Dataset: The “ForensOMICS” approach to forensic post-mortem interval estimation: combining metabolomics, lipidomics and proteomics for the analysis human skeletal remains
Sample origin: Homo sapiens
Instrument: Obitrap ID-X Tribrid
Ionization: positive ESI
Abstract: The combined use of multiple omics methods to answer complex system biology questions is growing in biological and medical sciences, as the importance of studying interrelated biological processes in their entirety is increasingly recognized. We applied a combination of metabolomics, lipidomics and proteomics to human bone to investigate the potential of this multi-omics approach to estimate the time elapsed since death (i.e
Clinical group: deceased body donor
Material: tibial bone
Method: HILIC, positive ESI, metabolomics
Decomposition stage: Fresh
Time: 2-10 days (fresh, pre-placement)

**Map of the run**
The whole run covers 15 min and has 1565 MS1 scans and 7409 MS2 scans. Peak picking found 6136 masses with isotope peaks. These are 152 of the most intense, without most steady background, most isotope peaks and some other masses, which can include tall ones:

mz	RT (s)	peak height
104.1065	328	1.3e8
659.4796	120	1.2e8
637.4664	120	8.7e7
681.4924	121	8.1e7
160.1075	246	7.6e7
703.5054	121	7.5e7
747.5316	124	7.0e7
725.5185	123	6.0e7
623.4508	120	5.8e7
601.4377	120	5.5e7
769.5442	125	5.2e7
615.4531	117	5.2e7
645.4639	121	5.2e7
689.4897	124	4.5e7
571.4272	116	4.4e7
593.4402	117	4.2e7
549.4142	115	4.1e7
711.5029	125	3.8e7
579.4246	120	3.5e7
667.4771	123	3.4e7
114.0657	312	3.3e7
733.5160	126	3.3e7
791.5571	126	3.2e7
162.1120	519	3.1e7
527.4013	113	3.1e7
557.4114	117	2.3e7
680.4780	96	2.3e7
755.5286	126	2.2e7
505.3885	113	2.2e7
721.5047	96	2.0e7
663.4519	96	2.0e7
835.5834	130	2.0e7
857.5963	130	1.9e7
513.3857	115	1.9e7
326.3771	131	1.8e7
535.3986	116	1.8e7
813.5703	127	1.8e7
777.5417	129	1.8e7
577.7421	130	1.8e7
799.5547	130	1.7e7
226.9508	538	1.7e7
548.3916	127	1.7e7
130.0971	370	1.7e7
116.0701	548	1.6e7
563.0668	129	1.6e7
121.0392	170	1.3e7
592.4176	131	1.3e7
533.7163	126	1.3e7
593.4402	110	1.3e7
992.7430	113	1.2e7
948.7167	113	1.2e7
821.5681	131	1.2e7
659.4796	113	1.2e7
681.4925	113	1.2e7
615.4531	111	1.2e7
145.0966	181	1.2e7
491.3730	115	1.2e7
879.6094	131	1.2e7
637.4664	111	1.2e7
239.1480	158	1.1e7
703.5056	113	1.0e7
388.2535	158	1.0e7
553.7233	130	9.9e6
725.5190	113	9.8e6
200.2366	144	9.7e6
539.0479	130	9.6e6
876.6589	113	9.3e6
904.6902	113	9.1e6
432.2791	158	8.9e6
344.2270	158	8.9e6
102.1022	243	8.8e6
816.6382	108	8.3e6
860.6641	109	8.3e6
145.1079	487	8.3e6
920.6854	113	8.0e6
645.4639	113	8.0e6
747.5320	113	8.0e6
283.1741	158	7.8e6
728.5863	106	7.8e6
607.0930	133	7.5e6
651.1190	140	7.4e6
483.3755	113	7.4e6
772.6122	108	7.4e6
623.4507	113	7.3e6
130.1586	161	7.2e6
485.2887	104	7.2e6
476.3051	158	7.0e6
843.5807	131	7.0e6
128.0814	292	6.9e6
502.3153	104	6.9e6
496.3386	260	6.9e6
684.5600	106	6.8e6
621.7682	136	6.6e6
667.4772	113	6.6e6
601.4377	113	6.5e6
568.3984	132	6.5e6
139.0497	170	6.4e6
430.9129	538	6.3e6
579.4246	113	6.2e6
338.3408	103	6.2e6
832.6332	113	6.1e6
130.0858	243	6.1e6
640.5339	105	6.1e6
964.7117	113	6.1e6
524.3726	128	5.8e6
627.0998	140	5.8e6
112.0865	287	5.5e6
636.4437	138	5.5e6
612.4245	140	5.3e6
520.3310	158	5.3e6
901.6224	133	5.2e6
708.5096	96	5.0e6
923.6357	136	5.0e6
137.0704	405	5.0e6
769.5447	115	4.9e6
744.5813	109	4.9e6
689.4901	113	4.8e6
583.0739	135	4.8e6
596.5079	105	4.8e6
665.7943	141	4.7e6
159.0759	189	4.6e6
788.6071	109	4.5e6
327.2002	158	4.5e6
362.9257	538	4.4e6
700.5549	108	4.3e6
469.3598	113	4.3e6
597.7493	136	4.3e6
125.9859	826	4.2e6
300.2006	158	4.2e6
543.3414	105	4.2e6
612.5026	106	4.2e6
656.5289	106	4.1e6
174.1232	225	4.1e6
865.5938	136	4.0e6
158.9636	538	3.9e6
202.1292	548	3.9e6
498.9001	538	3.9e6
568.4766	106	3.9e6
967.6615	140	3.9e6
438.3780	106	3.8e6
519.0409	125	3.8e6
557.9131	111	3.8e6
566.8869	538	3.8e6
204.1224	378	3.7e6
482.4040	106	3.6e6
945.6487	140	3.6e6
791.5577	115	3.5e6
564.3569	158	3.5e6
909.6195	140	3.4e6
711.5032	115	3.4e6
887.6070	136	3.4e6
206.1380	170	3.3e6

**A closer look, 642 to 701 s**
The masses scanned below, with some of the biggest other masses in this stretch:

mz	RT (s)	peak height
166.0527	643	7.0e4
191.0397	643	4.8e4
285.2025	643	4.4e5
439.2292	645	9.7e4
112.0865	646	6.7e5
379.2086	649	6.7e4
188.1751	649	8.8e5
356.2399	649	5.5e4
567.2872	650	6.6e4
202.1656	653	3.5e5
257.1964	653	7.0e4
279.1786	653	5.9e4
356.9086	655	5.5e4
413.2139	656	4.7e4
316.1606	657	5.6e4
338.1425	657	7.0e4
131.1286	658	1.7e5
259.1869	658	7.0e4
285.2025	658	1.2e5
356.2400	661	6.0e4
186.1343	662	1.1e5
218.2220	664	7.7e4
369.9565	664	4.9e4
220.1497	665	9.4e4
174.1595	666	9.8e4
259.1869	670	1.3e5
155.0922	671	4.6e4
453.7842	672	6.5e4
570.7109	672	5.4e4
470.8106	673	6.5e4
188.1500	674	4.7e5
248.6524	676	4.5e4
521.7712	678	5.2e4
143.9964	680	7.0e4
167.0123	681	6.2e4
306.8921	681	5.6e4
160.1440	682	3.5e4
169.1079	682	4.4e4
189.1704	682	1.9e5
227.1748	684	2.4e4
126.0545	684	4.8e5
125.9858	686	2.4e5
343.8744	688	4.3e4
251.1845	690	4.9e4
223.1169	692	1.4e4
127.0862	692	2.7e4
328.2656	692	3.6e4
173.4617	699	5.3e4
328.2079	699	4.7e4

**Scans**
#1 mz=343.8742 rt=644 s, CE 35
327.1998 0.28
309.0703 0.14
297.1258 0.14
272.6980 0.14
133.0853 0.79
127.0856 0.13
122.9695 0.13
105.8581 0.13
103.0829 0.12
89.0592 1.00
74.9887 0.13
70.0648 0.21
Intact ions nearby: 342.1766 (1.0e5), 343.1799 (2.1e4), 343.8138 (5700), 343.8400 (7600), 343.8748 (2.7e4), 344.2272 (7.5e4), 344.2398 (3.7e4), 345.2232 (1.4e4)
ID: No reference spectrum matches. Formula: undetermined. The spectrum may be mixed.

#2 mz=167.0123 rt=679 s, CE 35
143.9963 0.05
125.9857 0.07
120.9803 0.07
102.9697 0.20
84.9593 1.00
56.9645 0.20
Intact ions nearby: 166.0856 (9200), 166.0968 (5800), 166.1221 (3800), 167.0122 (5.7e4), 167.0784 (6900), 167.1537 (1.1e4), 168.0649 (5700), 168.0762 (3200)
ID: Reads as inorganic or metal-containing ion. Confidence 0.80.

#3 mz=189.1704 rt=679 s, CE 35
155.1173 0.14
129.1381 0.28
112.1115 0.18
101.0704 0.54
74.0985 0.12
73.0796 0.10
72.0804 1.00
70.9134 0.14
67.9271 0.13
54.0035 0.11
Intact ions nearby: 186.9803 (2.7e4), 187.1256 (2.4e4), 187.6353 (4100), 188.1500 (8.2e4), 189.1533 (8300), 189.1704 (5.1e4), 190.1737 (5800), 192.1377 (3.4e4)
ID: Tentatively 3-(4-aminobutylamino)propylurea, NCCCCNCCCNC(N)=O (C8H20N4O, [M+H]+). Confidence 0.65. Likely class: Carboximidic acids and derivatives.
Ranked candidates for C8H20N4O [M+H]+: 3-(4-aminobutylamino)propylurea, NCCCCNCCCNC(N)=O, p=65%; 4-(3-aminopropylamino)butylurea, NCCCNCCCCNC(N)=O (in silico), p=3%; not listed, p=32%
Peak formulas, by exact mass: 72.0804 C4H10N+; 101.0704 C4H9N2O+; 112.1115 C7H14N+; 129.1381 C7H17N2+

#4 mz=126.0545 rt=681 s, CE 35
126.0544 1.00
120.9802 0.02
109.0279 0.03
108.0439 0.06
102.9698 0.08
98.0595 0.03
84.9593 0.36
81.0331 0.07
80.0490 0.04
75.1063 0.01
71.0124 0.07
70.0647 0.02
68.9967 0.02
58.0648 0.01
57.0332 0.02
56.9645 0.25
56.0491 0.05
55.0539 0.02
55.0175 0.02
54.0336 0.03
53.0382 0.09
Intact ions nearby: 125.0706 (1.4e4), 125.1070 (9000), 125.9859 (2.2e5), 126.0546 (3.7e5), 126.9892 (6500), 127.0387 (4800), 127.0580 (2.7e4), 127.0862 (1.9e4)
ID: Ion C6H8NO2+, likely [M+H]+ of C6H7NO2; structure open.

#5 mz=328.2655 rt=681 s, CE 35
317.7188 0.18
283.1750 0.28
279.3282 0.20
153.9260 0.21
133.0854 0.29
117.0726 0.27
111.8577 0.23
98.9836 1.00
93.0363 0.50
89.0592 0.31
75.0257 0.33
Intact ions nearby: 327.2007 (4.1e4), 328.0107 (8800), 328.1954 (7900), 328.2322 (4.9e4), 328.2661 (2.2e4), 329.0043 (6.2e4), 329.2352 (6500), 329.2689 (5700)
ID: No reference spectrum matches. Formula: undetermined. The spectrum may be mixed.

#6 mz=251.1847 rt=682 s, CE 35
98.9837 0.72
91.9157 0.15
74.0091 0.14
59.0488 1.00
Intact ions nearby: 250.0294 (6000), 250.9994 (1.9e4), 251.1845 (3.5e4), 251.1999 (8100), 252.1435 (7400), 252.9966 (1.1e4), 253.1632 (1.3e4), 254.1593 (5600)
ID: Ion formula C12H27O5+; adduct and structure open. This scan alone may not settle the call. Some main peaks are unassigned, so the spectrum may be mixed.

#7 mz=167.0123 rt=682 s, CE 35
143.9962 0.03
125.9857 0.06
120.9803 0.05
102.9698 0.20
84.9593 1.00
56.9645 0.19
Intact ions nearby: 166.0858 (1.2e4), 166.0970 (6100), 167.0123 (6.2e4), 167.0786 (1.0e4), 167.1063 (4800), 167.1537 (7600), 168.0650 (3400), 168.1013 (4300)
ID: Reads as inorganic or metal-containing ion. Confidence 0.80.

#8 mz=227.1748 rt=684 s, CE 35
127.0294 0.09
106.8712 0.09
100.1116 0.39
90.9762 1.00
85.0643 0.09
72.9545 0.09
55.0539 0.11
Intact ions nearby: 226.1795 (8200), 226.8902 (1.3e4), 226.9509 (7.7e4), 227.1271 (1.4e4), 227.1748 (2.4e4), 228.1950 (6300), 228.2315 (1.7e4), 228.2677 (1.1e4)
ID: Ion formula probably C12H23N2O2+. This scan alone may not settle the call. Some main peaks are unassigned, so the spectrum may be mixed. The spectrum may be mixed.

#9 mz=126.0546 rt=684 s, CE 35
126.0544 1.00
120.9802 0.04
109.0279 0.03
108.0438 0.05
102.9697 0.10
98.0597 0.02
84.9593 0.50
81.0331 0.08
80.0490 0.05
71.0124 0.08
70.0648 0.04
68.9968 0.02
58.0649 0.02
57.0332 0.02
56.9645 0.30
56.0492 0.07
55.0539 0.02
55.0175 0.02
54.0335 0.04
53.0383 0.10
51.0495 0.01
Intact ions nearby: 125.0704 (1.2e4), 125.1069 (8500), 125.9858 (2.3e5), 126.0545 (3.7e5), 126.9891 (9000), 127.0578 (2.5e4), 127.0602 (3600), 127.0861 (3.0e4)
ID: Ion C6H8NO2+, likely [M+H]+ of C6H7NO2; structure open.

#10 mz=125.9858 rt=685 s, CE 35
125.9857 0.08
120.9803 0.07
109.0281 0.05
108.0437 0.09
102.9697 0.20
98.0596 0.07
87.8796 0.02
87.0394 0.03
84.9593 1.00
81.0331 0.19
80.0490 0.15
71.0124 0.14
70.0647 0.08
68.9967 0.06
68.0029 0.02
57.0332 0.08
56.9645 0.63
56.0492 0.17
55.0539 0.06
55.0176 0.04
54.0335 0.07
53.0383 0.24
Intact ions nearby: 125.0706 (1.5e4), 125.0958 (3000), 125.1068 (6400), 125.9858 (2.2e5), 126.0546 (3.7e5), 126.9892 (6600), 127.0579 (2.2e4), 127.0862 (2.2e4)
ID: Reads as calcium adduct ion (CaC3H4NO2+). Confidence 0.60. The spectrum may be mixed.

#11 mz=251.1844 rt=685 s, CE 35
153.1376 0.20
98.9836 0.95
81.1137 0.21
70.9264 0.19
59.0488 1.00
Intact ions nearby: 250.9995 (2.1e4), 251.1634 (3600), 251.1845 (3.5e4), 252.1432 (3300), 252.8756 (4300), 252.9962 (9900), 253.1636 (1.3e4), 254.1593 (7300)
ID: Ion formula C12H27O5+; adduct and structure open. This scan alone may not settle the call. Some main peaks are unassigned, so the spectrum may be mixed.

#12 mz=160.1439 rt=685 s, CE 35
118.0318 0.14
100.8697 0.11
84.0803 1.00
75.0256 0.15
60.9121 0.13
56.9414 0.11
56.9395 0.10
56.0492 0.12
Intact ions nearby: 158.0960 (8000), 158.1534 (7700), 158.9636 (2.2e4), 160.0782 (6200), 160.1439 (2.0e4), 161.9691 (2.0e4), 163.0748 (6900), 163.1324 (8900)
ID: Ion formula probably C7H18N3O+. Confidence 0.74.
Peak formulas, by exact mass: 56.0492 C3H6N+; 84.0803 C5H10N+

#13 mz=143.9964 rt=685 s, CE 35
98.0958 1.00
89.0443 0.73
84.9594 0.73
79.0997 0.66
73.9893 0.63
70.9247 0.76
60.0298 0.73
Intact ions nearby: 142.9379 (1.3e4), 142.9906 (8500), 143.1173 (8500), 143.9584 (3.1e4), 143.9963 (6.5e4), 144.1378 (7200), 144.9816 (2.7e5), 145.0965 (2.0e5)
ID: Reads as inorganic or metal-containing ion. This scan alone may not settle the call. Confidence 0.78.

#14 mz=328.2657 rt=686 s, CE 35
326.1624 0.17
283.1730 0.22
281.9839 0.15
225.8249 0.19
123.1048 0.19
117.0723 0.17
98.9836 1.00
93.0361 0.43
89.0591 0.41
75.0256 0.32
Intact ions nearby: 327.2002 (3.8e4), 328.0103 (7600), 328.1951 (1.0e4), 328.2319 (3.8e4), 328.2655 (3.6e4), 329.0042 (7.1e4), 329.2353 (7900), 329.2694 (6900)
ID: Ion formula probably C19H38NOS+. Another ion of the same compound would help confirm this. Some main peaks are unassigned, so the spectrum may be mixed. The spectrum may be mixed.

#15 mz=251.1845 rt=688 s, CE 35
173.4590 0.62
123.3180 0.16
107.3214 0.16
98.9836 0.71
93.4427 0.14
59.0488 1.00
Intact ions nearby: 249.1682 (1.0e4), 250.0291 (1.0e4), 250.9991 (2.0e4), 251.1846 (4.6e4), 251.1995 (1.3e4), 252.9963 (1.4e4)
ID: Ion formula C12H27O5+; adduct and structure open. This scan alone may not settle the call. Some main peaks are unassigned, so the spectrum may be mixed.

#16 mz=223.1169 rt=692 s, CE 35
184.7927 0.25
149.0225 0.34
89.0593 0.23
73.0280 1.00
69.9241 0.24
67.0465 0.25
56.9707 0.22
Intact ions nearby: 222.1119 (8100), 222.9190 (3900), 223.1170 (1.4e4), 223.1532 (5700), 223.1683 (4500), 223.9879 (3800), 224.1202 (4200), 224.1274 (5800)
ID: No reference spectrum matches. Formula: undetermined. The spectrum may be mixed.

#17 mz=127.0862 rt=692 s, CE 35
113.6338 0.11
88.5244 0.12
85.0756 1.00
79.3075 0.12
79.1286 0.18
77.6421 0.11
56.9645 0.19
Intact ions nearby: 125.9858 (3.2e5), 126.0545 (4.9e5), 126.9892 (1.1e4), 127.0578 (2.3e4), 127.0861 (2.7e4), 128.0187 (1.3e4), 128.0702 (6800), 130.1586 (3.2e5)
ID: Ion C6H11N2O+, likely [M+H]+ of C6H10N2O; structure open. Confidence 0.91. The spectrum may be mixed.
Peak formulas, by exact mass: 85.0756 C4H9N2+

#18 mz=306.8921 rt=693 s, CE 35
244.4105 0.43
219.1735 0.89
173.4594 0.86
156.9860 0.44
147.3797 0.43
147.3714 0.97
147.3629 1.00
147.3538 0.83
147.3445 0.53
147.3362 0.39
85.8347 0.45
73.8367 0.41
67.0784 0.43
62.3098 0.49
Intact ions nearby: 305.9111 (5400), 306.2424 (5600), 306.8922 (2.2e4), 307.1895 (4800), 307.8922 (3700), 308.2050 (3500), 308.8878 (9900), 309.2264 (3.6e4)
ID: Reads as inorganic or metal-containing ion. This scan alone may not settle the call. Confidence 0.78.

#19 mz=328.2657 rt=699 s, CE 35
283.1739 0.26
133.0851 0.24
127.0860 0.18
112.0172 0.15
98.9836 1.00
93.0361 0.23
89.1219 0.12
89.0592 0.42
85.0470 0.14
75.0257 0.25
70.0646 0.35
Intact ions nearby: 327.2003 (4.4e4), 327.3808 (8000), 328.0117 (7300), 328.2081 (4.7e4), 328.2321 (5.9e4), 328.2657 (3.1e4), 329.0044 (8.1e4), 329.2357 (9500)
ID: Ion formula probably C19H38NOS+. Another ion of the same compound would help confirm this. Some main peaks are unassigned, so the spectrum may be mixed. The spectrum may be mixed.

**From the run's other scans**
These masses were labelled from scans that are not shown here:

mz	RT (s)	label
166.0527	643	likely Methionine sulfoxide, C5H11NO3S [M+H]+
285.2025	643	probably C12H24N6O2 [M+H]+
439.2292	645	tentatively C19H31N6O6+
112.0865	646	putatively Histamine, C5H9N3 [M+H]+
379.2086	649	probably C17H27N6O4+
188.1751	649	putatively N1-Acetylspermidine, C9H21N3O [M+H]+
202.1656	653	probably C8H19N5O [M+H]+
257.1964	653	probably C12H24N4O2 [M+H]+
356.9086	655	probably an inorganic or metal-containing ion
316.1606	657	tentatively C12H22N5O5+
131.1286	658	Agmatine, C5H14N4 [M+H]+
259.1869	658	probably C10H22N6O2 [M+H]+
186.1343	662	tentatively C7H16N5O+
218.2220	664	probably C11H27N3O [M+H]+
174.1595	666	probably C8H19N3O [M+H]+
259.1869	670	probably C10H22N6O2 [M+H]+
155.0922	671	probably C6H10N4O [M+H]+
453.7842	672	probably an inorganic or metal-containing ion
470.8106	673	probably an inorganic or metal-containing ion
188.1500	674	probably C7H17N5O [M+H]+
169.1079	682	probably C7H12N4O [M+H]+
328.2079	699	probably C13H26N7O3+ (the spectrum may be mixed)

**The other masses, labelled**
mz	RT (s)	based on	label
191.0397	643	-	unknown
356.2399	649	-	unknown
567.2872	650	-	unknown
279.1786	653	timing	probably [M+Na]+ of the molecule that gives 257.1964 (C12H24N4O2)
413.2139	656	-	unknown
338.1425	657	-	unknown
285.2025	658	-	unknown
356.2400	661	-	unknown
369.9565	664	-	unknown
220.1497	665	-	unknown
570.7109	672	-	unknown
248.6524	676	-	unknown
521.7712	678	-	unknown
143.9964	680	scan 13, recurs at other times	probably an inorganic or metal-containing ion (perhaps background, or a peak's tail)
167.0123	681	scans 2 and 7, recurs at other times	probably an inorganic or metal-containing ion (perhaps background, or a peak's tail)
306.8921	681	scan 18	probably an inorganic or metal-containing ion
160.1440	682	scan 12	tentatively C7H18N3O+
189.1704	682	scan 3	tentatively 3-(4-aminobutylamino)propylurea, C8H20N4O [M+H]+
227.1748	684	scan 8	tentatively C12H23N2O2+ (the spectrum may be mixed)
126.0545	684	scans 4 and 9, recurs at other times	probably C6H7NO2 [M+H]+ (perhaps background, or a peak's tail)
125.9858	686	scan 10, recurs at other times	probably a calcium adduct ion (perhaps background, or a peak's tail)
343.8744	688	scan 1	unknown
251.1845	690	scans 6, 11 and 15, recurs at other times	probably C12H27O5+ (the spectrum may be mixed) (perhaps background, or a peak's tail)
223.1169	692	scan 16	unknown
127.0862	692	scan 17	probably C6H10N2O [M+H]+ (the spectrum may be mixed)
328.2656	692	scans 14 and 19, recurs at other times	tentatively C19H38NOS+ (the spectrum may be mixed) (perhaps background, or a peak's tail)
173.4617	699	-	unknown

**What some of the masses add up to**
- At 653 s, 2 masses probably come from one molecule, C12H24N4O2: 257.1964 [M+H]+ and 279.1786 [M+Na]+.